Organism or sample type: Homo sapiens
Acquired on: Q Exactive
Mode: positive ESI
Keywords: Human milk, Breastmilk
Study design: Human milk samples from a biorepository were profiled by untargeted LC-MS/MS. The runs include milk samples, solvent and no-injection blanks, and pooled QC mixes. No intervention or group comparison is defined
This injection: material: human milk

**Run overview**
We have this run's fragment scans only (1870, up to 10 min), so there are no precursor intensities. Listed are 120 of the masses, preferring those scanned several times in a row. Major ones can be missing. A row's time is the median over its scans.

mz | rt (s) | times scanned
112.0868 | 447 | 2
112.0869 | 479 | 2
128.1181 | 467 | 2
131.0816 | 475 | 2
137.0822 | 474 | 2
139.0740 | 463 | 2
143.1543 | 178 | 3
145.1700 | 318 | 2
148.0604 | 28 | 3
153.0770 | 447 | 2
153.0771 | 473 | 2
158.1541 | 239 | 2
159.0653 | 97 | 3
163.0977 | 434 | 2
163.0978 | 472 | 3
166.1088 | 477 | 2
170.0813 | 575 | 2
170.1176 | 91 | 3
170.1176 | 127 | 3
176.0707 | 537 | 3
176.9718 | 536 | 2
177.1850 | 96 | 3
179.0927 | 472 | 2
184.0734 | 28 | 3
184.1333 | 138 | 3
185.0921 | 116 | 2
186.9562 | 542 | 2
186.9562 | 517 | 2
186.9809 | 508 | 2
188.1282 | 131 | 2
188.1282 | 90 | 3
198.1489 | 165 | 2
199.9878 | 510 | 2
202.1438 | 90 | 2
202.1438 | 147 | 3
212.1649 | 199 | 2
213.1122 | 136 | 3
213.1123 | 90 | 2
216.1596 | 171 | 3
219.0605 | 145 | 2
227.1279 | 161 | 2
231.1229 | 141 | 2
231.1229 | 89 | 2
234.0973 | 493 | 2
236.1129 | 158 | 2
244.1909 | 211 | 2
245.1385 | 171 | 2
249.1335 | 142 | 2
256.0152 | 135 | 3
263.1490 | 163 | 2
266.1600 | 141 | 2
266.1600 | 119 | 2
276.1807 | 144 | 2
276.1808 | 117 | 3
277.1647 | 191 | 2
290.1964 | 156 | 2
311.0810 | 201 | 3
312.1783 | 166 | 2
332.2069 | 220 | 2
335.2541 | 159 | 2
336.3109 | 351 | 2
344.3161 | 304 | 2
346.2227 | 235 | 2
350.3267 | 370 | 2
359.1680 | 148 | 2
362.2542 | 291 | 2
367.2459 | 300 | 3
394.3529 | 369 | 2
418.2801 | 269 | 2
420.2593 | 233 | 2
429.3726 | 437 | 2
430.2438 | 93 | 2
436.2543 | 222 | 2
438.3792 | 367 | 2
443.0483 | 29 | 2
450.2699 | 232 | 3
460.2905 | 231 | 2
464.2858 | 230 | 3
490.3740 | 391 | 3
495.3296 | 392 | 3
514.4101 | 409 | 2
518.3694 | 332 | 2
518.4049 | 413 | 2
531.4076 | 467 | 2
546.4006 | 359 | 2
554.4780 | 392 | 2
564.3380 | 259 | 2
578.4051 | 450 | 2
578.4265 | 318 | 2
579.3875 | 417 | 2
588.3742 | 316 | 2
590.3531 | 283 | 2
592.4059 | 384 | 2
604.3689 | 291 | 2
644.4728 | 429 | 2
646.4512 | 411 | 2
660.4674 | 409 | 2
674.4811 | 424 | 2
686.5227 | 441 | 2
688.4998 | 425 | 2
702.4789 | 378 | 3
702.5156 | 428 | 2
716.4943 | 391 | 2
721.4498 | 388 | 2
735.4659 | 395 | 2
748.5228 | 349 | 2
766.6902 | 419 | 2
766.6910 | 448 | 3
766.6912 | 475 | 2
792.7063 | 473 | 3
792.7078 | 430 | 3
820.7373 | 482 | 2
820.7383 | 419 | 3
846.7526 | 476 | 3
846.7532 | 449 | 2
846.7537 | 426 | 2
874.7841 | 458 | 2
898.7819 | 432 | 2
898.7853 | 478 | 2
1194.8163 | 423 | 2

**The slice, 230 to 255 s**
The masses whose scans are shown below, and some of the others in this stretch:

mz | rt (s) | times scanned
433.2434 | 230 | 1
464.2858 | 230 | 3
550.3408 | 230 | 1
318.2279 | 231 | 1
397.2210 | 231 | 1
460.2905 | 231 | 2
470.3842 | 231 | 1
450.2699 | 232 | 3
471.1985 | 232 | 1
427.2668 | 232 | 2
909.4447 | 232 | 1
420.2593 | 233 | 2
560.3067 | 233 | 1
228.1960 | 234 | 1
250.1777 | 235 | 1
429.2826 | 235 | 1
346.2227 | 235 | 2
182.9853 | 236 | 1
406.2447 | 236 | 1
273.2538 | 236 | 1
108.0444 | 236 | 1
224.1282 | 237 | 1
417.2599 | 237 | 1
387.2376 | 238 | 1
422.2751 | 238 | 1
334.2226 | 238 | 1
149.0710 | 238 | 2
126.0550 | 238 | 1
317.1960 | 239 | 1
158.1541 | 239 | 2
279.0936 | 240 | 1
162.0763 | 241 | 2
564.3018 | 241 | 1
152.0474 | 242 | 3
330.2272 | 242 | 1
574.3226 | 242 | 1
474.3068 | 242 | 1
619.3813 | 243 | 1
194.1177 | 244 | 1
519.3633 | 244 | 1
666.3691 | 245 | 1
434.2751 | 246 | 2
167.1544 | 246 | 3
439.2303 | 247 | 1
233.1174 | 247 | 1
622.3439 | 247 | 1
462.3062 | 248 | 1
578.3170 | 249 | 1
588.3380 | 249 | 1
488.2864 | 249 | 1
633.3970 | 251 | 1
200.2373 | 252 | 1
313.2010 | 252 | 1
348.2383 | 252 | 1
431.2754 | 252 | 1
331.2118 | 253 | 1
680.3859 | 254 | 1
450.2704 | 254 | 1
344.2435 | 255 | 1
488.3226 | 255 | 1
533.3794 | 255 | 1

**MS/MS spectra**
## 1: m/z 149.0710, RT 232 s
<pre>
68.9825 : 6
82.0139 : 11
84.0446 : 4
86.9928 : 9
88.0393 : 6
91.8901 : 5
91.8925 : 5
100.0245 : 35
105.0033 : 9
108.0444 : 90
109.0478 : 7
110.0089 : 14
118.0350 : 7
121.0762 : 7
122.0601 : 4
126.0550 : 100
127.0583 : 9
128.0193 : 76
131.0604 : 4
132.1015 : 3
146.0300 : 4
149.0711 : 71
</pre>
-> Ion formula C8H9N2O+; adduct and structure open. Much of the strong signal is not assigned to this ion.

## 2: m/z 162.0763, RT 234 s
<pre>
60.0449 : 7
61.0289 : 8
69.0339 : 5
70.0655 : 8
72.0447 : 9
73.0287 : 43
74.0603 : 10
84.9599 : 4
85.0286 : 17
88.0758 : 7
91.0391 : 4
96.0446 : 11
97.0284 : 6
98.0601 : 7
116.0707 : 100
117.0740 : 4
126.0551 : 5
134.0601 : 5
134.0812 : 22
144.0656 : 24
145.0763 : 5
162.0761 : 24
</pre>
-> Ion formula C6H12NO4+; adduct and structure open. Estimated probability 1.00.
Annotated peaks: m/z 162.0761 precursor; m/z 144.0656 C6H10NO3+ loss of H2O; m/z 134.0812 C5H12NO3+ loss of CO; m/z 126.0551 C6H8NO2+ loss of 2 H2O; m/z 116.0707 C5H10NO2+ loss of CH2O2; m/z 98.0601 C5H8NO+ loss of CH2O2 + H2O; m/z 97.0284 C5H5O2+; m/z 96.0446 C5H6NO+; m/z 91.0391 C3H7O3+ loss of C3H5NO; m/z 88.0758 C4H10NO+ loss of C2H2O3; m/z 85.0286 C4H5O2+ loss of C2H7NO2; m/z 74.0603 C3H8NO+ loss of C3H4O3; m/z 73.0287 C3H5O2+ loss of C3H7NO2; m/z 72.0447 C3H6NO+ loss of C3H6O3; m/z 70.0655 C4H8N+ loss of C2H4O4; m/z 69.0339 C4H5O+ loss of C2H7NO3; m/z 61.0289 C2H5O2+; m/z 60.0449 C2H6NO+

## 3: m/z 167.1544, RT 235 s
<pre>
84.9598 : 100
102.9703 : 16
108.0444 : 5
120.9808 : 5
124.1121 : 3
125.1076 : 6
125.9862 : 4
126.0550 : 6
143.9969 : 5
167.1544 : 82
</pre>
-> Best ion formula, uncertain: C10H19N2+. Another ion of the same compound would help confirm this. Much of the strong signal is not assigned to this ion.

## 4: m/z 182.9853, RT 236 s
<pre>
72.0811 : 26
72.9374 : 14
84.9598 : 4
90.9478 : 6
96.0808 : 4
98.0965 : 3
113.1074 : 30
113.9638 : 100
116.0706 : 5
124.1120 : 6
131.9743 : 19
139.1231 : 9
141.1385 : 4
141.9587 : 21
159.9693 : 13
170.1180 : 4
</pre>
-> Likely inorganic or metal-containing ion. Estimated probability 0.80.

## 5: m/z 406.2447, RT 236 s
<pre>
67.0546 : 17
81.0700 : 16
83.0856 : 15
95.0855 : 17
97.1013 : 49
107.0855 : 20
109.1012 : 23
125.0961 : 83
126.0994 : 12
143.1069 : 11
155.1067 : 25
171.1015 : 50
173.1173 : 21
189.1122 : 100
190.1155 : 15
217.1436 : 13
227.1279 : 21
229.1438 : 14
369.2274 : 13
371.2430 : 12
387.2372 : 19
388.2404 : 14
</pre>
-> By mass alone: 173.1173 C9H17O3+, 171.1015 C9H15O3+, 155.1067 C9H15O2+, 143.1069 C8H15O2+, 125.0961 C8H13O+, 109.1012 C8H13+, 107.0855 C8H11+, 97.1013 C7H13+, 95.0855 C7H11+, 83.0856 C6H11+, 81.0700 C6H9+, 67.0546 C5H7+. Formula candidates: C19H36NO8+ 0.19.

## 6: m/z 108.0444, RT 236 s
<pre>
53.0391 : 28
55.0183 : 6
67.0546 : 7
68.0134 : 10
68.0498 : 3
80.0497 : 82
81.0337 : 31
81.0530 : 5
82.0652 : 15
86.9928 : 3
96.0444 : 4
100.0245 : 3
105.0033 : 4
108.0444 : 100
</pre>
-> Ion formula C6H6NO+; adduct and structure open. Estimated probability 0.99.
Annotated peaks: m/z 108.0444 precursor; m/z 81.0337 C5H5O+ loss of HCN; m/z 80.0497 C5H6N+ loss of CO; m/z 68.0134 C3H2NO+ loss of C3H4; m/z 55.0183 C3H3O+ loss of C3H3N; m/z 53.0391 C4H5+ loss of C2HNO
Chance of each structure: 3-amino-4-hydroxycyclohexa-2,5-dien-1-one, NC1=CC(=O)C=CC1O as [M+H-H2O]+, p=0.18; Pyridine-3-carbaldehyde, O=Cc1cccnc1 as [M+H]+, p=0.05; other, p=0.77

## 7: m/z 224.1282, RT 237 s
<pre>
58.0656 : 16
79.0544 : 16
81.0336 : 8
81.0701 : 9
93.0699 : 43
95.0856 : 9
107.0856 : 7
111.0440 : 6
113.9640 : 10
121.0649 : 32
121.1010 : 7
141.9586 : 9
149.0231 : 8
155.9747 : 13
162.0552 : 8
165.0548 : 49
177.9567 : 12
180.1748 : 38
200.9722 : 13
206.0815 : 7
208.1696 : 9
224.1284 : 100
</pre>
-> Ion formula C12H18NO3+; adduct and structure open. Estimated probability 0.93.
Annotated peaks: m/z 224.1284 precursor; m/z 165.0548 C9H9O3+ loss of C3H9N; m/z 162.0552 C9H8NO2+; m/z 121.1010 C9H13+; m/z 121.0649 C8H9O+; m/z 111.0440 C6H7O2+; m/z 107.0856 C8H11+; m/z 95.0856 C7H11+; m/z 93.0699 C7H9+; m/z 81.0701 C6H9+; m/z 81.0336 C5H5O+; m/z 79.0544 C6H7+; m/z 58.0656 C3H8N+

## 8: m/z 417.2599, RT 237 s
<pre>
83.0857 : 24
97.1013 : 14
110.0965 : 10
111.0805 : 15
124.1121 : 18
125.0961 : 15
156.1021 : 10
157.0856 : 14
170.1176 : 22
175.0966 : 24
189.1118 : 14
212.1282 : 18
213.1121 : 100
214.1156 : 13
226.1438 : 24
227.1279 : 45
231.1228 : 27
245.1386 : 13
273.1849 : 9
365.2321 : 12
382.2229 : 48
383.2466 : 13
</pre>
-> Best ion formula, uncertain: C20H37N2O7+. Estimated probability 0.58.
Annotated peaks: m/z 382.2229 C20H32NO6+ loss of H2O + NH3; m/z 273.1849 C18H25O2+; m/z 245.1386 C12H21O5+; m/z 231.1228 C11H19O5+; m/z 227.1279 C12H19O4+; m/z 226.1438 C12H20NO3+; m/z 213.1121 C11H17O4+; m/z 212.1282 C11H18NO3+; m/z 189.1118 C9H17O4+; m/z 175.0966 C8H15O4+; m/z 170.1176 C9H16NO2+; m/z 157.0856 C8H13O3+; m/z 156.1021 C8H14NO2+; m/z 125.0961 C8H13O+; m/z 124.1121 C8H14N+; m/z 111.0805 C7H11O+; m/z 110.0965 C7H12N+; m/z 97.1013 C7H13+; m/z 83.0857 C6H11+

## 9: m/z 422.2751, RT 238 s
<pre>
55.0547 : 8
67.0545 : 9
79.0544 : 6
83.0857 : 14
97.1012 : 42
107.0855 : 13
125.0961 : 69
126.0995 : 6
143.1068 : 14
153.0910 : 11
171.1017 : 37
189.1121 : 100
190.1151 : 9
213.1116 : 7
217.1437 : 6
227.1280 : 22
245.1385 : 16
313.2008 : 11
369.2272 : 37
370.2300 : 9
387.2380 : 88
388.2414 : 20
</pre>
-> C20H40NO8+; most likely C20H36O8 as [M+NH4]+. No structure assigned. Estimated probability 0.97.
Annotated peaks: m/z 387.2380 C20H35O7+ loss of H2O + NH3; m/z 369.2272 C20H33O6+ loss of 2 H2O + NH3; m/z 313.2008 C17H29O5+; m/z 245.1385 C12H21O5+; m/z 227.1280 C12H19O4+; m/z 217.1437 C11H21O4+; m/z 213.1116 C11H17O4+; m/z 189.1121 C9H17O4+; m/z 171.1017 C9H15O3+; m/z 153.0910 C9H13O2+; m/z 143.1068 C8H15O2+; m/z 125.0961 C8H13O+; m/z 107.0855 C8H11+; m/z 97.1012 C7H13+; m/z 83.0857 C6H11+; m/z 79.0544 C6H7+; m/z 67.0545 C5H7+; m/z 55.0547 C4H7+

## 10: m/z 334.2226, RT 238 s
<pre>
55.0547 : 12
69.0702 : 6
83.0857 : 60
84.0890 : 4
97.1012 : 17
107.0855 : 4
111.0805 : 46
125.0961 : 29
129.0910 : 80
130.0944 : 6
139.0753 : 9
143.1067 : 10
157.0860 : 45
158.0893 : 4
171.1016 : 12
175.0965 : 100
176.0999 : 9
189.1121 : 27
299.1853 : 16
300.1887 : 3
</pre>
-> Ion formula C16H32NO6+; adduct and structure open. Estimated probability 0.99.
Annotated peaks: m/z 299.1853 C16H27O5+ loss of H2O + NH3; m/z 189.1121 C9H17O4+; m/z 175.0965 C8H15O4+; m/z 171.1016 C9H15O3+; m/z 157.0860 C8H13O3+; m/z 143.1067 C8H15O2+; m/z 139.0753 C8H11O2+; m/z 129.0910 C7H13O2+; m/z 125.0961 C8H13O+; m/z 111.0805 C7H11O+; m/z 97.1012 C7H13+; m/z 83.0857 C6H11+; m/z 69.0702 C5H9+; m/z 55.0547 C4H7+

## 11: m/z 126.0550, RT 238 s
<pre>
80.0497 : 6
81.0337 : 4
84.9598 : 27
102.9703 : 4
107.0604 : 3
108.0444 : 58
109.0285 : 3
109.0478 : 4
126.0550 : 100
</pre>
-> C6H8NO2+; most likely C6H7NO2 as [M+H]+. No structure assigned. Estimated probability 0.96. Likely class: Phenols.
Annotated peaks: m/z 126.0550 precursor; m/z 109.0285 C6H5O2+ loss of NH3; m/z 108.0444 C6H6NO+ loss of H2O; m/z 81.0337 C5H5O+ loss of CH3NO; m/z 80.0497 C5H6N+ loss of CH2O2
Chance of each structure for C6H7NO2 [M+H]+: 4-aminobenzene-1,3-diol, Nc1ccc(O)cc1O, p=0.11; 4-Aminocatechol, Nc1ccc(O)c(O)c1, p=0.11; 3-aminobenzene-1,2-diol, Nc1cccc(O)c1O, p=0.07; 2-aminobenzene-1,3-diol, Nc1c(O)cccc1O, p=0.05; aminohydroquinone, Nc1cc(O)ccc1O, p=0.04; other, p=0.62

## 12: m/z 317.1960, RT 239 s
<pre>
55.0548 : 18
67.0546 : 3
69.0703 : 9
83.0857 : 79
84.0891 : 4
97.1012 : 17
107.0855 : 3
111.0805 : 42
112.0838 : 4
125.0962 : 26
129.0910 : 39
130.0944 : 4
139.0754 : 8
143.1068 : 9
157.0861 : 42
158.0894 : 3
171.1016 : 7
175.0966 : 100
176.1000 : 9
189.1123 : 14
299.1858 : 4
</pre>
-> C16H29O6+; most likely C16H28O6 as [M+H]+. No structure assigned. Estimated probability 0.97.
Annotated peaks: m/z 189.1123 C9H17O4+; m/z 175.0966 C8H15O4+; m/z 171.1016 C9H15O3+; m/z 157.0861 C8H13O3+; m/z 143.1068 C8H15O2+; m/z 139.0754 C8H11O2+; m/z 129.0910 C7H13O2+; m/z 125.0962 C8H13O+; m/z 111.0805 C7H11O+; m/z 97.1012 C7H13+; m/z 83.0857 C6H11+; m/z 69.0703 C5H9+; m/z 55.0548 C4H7+
Chance of each structure for C16H28O6 [M+H]+: O=C(O)CCCCCCCOC(=O)CCCCCCC(=O)O (in silico), p=0.14; CCC(CCCC(=O)O)COC(=O)CCCCCCC(=O)O (in silico), p=0.04; other, p=0.82

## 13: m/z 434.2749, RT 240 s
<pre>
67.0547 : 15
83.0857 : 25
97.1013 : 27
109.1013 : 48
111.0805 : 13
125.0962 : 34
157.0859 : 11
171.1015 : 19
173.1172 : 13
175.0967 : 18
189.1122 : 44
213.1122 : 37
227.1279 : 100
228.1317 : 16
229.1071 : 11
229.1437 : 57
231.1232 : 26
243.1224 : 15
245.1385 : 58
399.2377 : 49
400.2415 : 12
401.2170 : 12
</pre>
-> C21H40NO8+; most likely C21H36O8 as [M+NH4]+. No structure assigned. Estimated probability 0.96.
Annotated peaks: m/z 399.2377 C21H35O7+ loss of H2O + NH3; m/z 245.1385 C12H21O5+; m/z 243.1224 C12H19O5+; m/z 231.1232 C11H19O5+; m/z 229.1437 C12H21O4+; m/z 229.1071 C11H17O5+; m/z 227.1279 C12H19O4+; m/z 213.1122 C11H17O4+; m/z 189.1122 C9H17O4+; m/z 175.0967 C8H15O4+; m/z 173.1172 C9H17O3+; m/z 171.1015 C9H15O3+; m/z 157.0859 C8H13O3+; m/z 125.0962 C8H13O+; m/z 111.0805 C7H11O+; m/z 109.1013 C8H13+; m/z 97.1013 C7H13+; m/z 83.0857 C6H11+; m/z 67.0547 C5H7+

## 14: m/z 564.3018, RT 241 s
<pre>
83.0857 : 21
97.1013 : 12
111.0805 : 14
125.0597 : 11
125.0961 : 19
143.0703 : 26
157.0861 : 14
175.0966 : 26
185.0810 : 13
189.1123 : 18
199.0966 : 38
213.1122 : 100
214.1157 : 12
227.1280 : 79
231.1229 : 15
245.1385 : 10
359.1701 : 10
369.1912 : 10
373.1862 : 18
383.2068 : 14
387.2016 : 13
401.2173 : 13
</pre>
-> Best ion formula, uncertain: C26H46NO12+. Estimated probability 0.81.
Annotated peaks: m/z 401.2173 C20H33O8+; m/z 387.2016 C19H31O8+; m/z 383.2068 C20H31O7+; m/z 373.1862 C18H29O8+; m/z 369.1912 C19H29O7+; m/z 359.1701 C17H27O8+; m/z 245.1385 C12H21O5+; m/z 231.1229 C11H19O5+; m/z 227.1280 C12H19O4+; m/z 213.1122 C11H17O4+; m/z 199.0966 C10H15O4+; m/z 189.1123 C9H17O4+; m/z 185.0810 C9H13O4+; m/z 175.0966 C8H15O4+; m/z 157.0861 C8H13O3+; m/z 143.0703 C7H11O3+; m/z 125.0961 C8H13O+; m/z 125.0597 C7H9O2+; m/z 111.0805 C7H11O+; m/z 97.1013 C7H13+; m/z 83.0857 C6H11+

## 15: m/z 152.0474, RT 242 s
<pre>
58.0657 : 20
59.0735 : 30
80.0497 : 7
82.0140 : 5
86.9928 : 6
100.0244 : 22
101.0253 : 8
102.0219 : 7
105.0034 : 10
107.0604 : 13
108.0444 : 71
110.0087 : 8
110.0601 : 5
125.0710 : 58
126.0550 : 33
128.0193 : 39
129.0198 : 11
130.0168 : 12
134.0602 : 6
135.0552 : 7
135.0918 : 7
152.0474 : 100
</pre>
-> By mass alone: 108.0444 C6H6NO+, 80.0497 C5H6N+, 58.0657 C3H8N+.

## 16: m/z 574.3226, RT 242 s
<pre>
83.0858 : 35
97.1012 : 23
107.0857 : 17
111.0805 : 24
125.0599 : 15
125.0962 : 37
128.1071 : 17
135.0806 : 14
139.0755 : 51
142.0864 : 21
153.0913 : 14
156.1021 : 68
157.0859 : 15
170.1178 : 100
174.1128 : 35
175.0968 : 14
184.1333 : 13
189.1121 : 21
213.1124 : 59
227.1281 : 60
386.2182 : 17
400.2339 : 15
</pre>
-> C28H48NO11+; most likely C28H47NO11 as [M+H]+. No structure assigned. Estimated probability 0.89. Likely class: Glycerolipids.
Annotated peaks: m/z 400.2339 C20H34NO7+; m/z 386.2182 C19H32NO7+; m/z 227.1281 C12H19O4+; m/z 213.1124 C11H17O4+; m/z 189.1121 C9H17O4+; m/z 184.1333 C10H18NO2+; m/z 175.0968 C8H15O4+; m/z 174.1128 C8H16NO3+; m/z 170.1178 C9H16NO2+; m/z 157.0859 C8H13O3+; m/z 156.1021 C8H14NO2+; m/z 153.0913 C9H13O2+; m/z 142.0864 C7H12NO2+; m/z 139.0755 C8H11O2+; m/z 135.0806 C9H11O+; m/z 128.1071 C7H14NO+; m/z 125.0962 C8H13O+; m/z 125.0599 C7H9O2+; m/z 111.0805 C7H11O+; m/z 107.0857 C8H11+; m/z 97.1012 C7H13+; m/z 83.0858 C6H11+

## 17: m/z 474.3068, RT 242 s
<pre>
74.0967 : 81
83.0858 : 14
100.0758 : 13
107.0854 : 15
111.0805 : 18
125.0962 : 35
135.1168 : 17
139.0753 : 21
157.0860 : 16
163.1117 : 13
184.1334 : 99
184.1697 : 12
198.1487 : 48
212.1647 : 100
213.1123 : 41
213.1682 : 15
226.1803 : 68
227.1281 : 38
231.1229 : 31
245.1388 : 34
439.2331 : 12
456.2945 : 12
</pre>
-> Ion formula C24H44NO8+; adduct and structure open. Estimated probability 0.93.
Annotated peaks: m/z 456.2945 C24H42NO7+ loss of H2O; m/z 245.1388 C12H21O5+; m/z 231.1229 C11H19O5+; m/z 227.1281 C12H19O4+; m/z 226.1803 C13H24NO2+; m/z 213.1123 C11H17O4+; m/z 212.1647 C12H22NO2+; m/z 198.1487 C11H20NO2+; m/z 184.1697 C11H22NO+; m/z 184.1334 C10H18NO2+; m/z 163.1117 C11H15O+; m/z 157.0860 C8H13O3+; m/z 139.0753 C8H11O2+; m/z 135.1168 C10H15+; m/z 125.0962 C8H13O+; m/z 111.0805 C7H11O+; m/z 107.0854 C8H11+; m/z 100.0758 C5H10NO+; m/z 83.0858 C6H11+; m/z 74.0967 C4H12N+

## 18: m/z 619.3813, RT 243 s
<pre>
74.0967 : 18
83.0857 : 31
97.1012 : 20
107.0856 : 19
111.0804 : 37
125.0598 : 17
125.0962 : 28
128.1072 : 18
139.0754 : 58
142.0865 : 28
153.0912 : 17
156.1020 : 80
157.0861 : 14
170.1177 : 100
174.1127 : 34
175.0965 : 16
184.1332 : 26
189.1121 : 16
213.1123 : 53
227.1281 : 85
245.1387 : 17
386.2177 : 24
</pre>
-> By mass alone: 174.1127 C8H16NO3+, 170.1177 C9H16NO2+, 157.0861 C8H13O3+, 156.1020 C8H14NO2+, 153.0912 C9H13O2+, 142.0865 C7H12NO2+, 128.1072 C7H14NO+, 125.0962 C8H13O+, 125.0598 C7H9O2+, 111.0804 C7H11O+, 107.0856 C8H11+, 97.1012 C7H13+, 83.0857 C6H11+, 74.0967 C4H12N+.

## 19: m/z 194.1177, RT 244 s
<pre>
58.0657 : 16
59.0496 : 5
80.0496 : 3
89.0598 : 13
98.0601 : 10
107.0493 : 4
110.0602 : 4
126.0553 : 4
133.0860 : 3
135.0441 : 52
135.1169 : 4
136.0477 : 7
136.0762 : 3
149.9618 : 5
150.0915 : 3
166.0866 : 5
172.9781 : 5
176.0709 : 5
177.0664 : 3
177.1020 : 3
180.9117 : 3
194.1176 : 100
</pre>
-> Ion formula C11H16NO2+; adduct and structure open. Estimated probability 0.99.
Annotated peaks: m/z 194.1176 precursor; m/z 166.0866 C9H12NO2+ loss of C2H4; m/z 150.0915 C9H12NO+ loss of C2H4O; m/z 136.0762 C8H10NO+ loss of C3H6O; m/z 135.1169 C10H15+ loss of CHNO2; m/z 135.0441 C8H7O2+ loss of C3H9N; m/z 126.0553 C6H8NO2+ loss of C5H8; m/z 110.0602 C6H8NO+ loss of C5H8O; m/z 107.0493 C7H7O+ loss of C4H9NO; m/z 98.0601 C5H8NO+ loss of C6H8O; m/z 80.0496 C5H6N+; m/z 59.0496 C3H7O+; m/z 58.0657 C3H8N+
Chance of each structure: (3-carboxyphenyl)methyl-trimethylazanium, C[N+](C)(C)Cc1cccc(C(=O)O)c1 as [M]+, p=0.21; (4-carboxyphenyl)methyl-trimethylazanium, C[N+](C)(C)Cc1ccc(C(=O)O)cc1 as [M]+, p=0.15; 1,3-Benzodioxolylbutanamine, CCC(N)Cc1ccc2c(c1)OCO2 as [M+H]+, p=0.08; C[N+](C)(C)Cc1ccc2c(c1)OCO2 as [M]+ (in silico), p=0.03; other, p=0.53

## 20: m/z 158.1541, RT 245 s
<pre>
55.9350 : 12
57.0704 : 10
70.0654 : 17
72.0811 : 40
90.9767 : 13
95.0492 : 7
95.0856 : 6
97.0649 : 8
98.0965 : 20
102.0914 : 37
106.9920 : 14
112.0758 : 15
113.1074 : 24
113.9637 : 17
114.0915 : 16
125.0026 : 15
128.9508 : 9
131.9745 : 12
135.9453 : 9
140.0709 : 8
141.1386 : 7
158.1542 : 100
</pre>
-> C9H20NO+; most likely C9H19NO as [M+H]+. No structure assigned.

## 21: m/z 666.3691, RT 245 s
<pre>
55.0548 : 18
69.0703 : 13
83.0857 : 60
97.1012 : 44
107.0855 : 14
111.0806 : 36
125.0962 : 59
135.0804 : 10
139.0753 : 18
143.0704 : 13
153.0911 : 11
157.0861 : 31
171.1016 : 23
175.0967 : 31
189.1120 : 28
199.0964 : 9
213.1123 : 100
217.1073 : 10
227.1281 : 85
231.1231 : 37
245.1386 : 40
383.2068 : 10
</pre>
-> Best ion formula, uncertain: C31H56NO14+. Estimated probability 0.79.
Annotated peaks: m/z 383.2068 C20H31O7+; m/z 245.1386 C12H21O5+; m/z 231.1231 C11H19O5+; m/z 227.1281 C12H19O4+; m/z 217.1073 C10H17O5+; m/z 213.1123 C11H17O4+; m/z 199.0964 C10H15O4+; m/z 189.1120 C9H17O4+; m/z 175.0967 C8H15O4+; m/z 171.1016 C9H15O3+; m/z 157.0861 C8H13O3+; m/z 153.0911 C9H13O2+; m/z 143.0704 C7H11O3+; m/z 139.0753 C8H11O2+; m/z 135.0804 C9H11O+; m/z 125.0962 C8H13O+; m/z 111.0806 C7H11O+; m/z 107.0855 C8H11+; m/z 97.1012 C7H13+; m/z 83.0857 C6H11+; m/z 69.0703 C5H9+; m/z 55.0548 C4H7+

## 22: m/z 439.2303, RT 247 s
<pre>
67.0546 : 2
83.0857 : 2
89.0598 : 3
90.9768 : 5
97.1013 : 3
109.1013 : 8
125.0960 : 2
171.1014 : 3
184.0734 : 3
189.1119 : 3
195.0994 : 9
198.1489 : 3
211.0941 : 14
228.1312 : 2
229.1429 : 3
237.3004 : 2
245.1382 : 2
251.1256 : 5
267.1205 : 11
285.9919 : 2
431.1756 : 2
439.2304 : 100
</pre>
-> Elutes with scan 13, and together they fit one molecule, C21H36O8, as [M+NH4]+ there and [M+Na]+ here. The ion is then C21H36NaO8+.
Annotated peaks: m/z 439.2304 precursor; m/z 267.1205 C12H20NaO5+; m/z 251.1256 C12H20NaO4+; m/z 245.1382 C12H21O5+; m/z 229.1429 C12H21O4+; m/z 211.0941 C9H16NaO4+; m/z 195.0994 C9H16NaO3+; m/z 189.1119 C9H17O4+; m/z 171.1014 C9H15O3+; m/z 125.0960 C8H13O+; m/z 109.1013 C8H13+; m/z 97.1013 C7H13+; m/z 89.0598 C4H9O2+; m/z 83.0857 C6H11+; m/z 67.0546 C5H7+

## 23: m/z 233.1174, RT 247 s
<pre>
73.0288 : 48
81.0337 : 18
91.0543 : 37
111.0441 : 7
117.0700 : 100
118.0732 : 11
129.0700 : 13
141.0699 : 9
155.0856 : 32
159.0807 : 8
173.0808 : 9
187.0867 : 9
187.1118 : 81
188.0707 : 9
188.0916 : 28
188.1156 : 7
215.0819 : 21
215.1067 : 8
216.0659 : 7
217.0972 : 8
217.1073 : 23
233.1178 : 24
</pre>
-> Level 3: C14H16O3 | [M+H]+ | Dihydrokavain or isomer | COC1=CC(=O)OC(CCc2ccccc2)C1. Belongs to Phenylpropanoids and polyketides / Kavalactones.
Annotated peaks: m/z 233.1178 precursor; m/z 215.1067 C14H15O2+ loss of H2O; m/z 187.1118 C13H15O+ loss of CH2O2; m/z 159.0807 C11H11O+ loss of C3H6O2; m/z 155.0856 C12H11+ loss of C2H6O3; m/z 141.0699 C11H9+ loss of C3H8O3; m/z 129.0700 C10H9+; m/z 117.0700 C9H9+; m/z 111.0441 C6H7O2+; m/z 91.0543 C7H7+

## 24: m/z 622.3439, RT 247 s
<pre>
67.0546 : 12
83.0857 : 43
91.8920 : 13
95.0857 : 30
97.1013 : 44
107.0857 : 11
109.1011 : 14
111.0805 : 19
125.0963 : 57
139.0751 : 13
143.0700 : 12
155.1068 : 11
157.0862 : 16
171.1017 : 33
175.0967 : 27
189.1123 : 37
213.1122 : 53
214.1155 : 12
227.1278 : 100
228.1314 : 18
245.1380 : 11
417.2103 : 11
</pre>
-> By mass alone: 171.1017 C9H15O3+, 157.0862 C8H13O3+, 155.1068 C9H15O2+, 143.0700 C7H11O3+, 125.0963 C8H13O+, 111.0805 C7H11O+, 109.1011 C8H13+, 107.0857 C8H11+, 97.1013 C7H13+, 95.0857 C7H11+, 83.0857 C6H11+, 67.0546 C5H7+.

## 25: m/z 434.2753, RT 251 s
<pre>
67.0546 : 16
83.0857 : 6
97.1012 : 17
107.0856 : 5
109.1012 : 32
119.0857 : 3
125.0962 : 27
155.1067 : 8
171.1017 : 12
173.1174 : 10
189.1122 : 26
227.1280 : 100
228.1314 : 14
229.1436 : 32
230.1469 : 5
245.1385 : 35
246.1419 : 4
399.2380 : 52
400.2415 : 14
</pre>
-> C21H40NO8+; most likely C21H36O8 as [M+NH4]+. No structure assigned. Estimated probability 0.99.
Annotated peaks: m/z 399.2380 C21H35O7+ loss of H2O + NH3; m/z 245.1385 C12H21O5+; m/z 229.1436 C12H21O4+; m/z 227.1280 C12H19O4+; m/z 189.1122 C9H17O4+; m/z 173.1174 C9H17O3+; m/z 171.1017 C9H15O3+; m/z 155.1067 C9H15O2+; m/z 125.0962 C8H13O+; m/z 109.1012 C8H13+; m/z 107.0856 C8H11+; m/z 97.1012 C7H13+; m/z 83.0857 C6H11+; m/z 67.0546 C5H7+

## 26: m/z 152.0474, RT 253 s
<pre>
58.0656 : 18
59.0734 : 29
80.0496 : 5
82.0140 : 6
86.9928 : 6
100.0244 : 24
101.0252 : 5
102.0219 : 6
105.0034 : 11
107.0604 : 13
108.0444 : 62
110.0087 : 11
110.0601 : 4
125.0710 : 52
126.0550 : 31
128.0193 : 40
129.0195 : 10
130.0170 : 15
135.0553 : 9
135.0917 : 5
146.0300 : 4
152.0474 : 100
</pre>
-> By mass alone: 108.0444 C6H6NO+, 80.0496 C5H6N+, 58.0656 C3H8N+.

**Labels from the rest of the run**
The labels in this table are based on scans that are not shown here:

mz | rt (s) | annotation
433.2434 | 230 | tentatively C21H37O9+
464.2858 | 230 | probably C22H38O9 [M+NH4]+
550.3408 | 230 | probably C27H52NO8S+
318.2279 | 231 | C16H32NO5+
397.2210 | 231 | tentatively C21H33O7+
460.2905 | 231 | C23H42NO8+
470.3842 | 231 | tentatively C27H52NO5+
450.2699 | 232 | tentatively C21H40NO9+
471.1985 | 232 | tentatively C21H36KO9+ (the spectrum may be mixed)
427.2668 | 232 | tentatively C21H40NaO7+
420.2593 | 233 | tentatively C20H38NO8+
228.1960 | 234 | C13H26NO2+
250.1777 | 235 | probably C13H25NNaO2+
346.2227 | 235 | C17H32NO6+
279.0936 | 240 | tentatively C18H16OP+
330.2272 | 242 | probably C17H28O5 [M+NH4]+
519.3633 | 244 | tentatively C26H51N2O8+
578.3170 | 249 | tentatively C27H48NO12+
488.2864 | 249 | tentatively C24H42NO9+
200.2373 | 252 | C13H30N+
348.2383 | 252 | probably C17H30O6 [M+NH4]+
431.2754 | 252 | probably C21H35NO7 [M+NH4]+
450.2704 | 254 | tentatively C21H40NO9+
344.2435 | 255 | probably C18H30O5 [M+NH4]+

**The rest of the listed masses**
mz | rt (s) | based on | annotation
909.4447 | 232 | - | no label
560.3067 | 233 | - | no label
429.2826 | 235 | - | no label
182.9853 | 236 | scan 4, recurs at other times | probably an inorganic or metal-containing ion (perhaps background, or a peak's tail)
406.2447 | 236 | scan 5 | no label
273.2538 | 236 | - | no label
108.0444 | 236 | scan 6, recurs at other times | C6H6NO+ (perhaps background, or a peak's tail)
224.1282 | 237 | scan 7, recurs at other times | C12H18NO3+ (perhaps background, or a peak's tail)
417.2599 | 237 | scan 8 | tentatively C20H37N2O7+
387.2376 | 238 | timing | probably [M+H-H2O]+ of the molecule that gives 422.2751 (C20H36O8)
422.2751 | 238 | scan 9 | probably C20H36O8 [M+NH4]+
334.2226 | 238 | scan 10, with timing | probably [M+NH4]+ of the molecule that gives 317.1960 (C16H28O6)
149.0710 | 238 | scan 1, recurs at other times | probably C8H9N2O+ (the spectrum may be mixed) (perhaps background, or a peak's tail)
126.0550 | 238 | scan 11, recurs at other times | probably C6H7NO2 [M+H]+ (perhaps background, or a peak's tail)
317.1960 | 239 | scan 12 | probably C16H28O6 [M+H]+
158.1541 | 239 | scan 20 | probably C9H19NO [M+H]+
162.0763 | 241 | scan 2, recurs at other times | C6H12NO4+ (perhaps background, or a peak's tail)
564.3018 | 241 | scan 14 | tentatively C26H46NO12+
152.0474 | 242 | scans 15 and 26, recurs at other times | no label (perhaps background, or a peak's tail)
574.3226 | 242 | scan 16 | probably C28H47NO11 [M+H]+
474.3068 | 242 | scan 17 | C24H44NO8+
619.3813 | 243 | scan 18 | no label
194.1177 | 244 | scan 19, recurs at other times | C11H16NO2+ (perhaps background, or a peak's tail)
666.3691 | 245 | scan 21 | tentatively C31H56NO14+
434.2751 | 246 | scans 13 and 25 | probably C21H36O8 [M+NH4]+
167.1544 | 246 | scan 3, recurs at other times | tentatively C10H19N2+ (the spectrum may be mixed) (perhaps background, or a peak's tail)
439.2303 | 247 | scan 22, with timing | probably [M+Na]+ of the molecule that gives 434.2751 (C21H36O8)
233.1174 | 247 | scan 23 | tentatively Dihydrokavain or an isomer, C14H16O3 [M+H]+
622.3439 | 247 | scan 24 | no label
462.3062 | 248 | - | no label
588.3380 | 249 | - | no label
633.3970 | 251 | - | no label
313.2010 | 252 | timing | probably [M+H-H2O]+ of the molecule that gives 348.2383 (C17H30O6)
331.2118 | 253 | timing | probably [M+H]+ of the molecule that gives 348.2383 (C17H30O6)
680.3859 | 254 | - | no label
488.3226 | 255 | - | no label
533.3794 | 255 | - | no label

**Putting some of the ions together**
- At 238 s, 2 masses probably come from one molecule, C20H36O8: 422.2751 [M+NH4]+ and 387.2376 [M+H-H2O]+.
- At 239 s, 2 masses probably come from one molecule, C16H28O6: 317.1960 [M+H]+ and 334.2226 [M+NH4]+.
- At 246 s, 2 masses probably come from one molecule, C21H36O8: 434.2751 [M+NH4]+ and 439.2303 [M+Na]+.
- At 252 s, 3 masses probably come from one molecule, C17H30O6: 348.2383 [M+NH4]+, 331.2118 [M+H]+ and 313.2010 [M+H-H2O]+.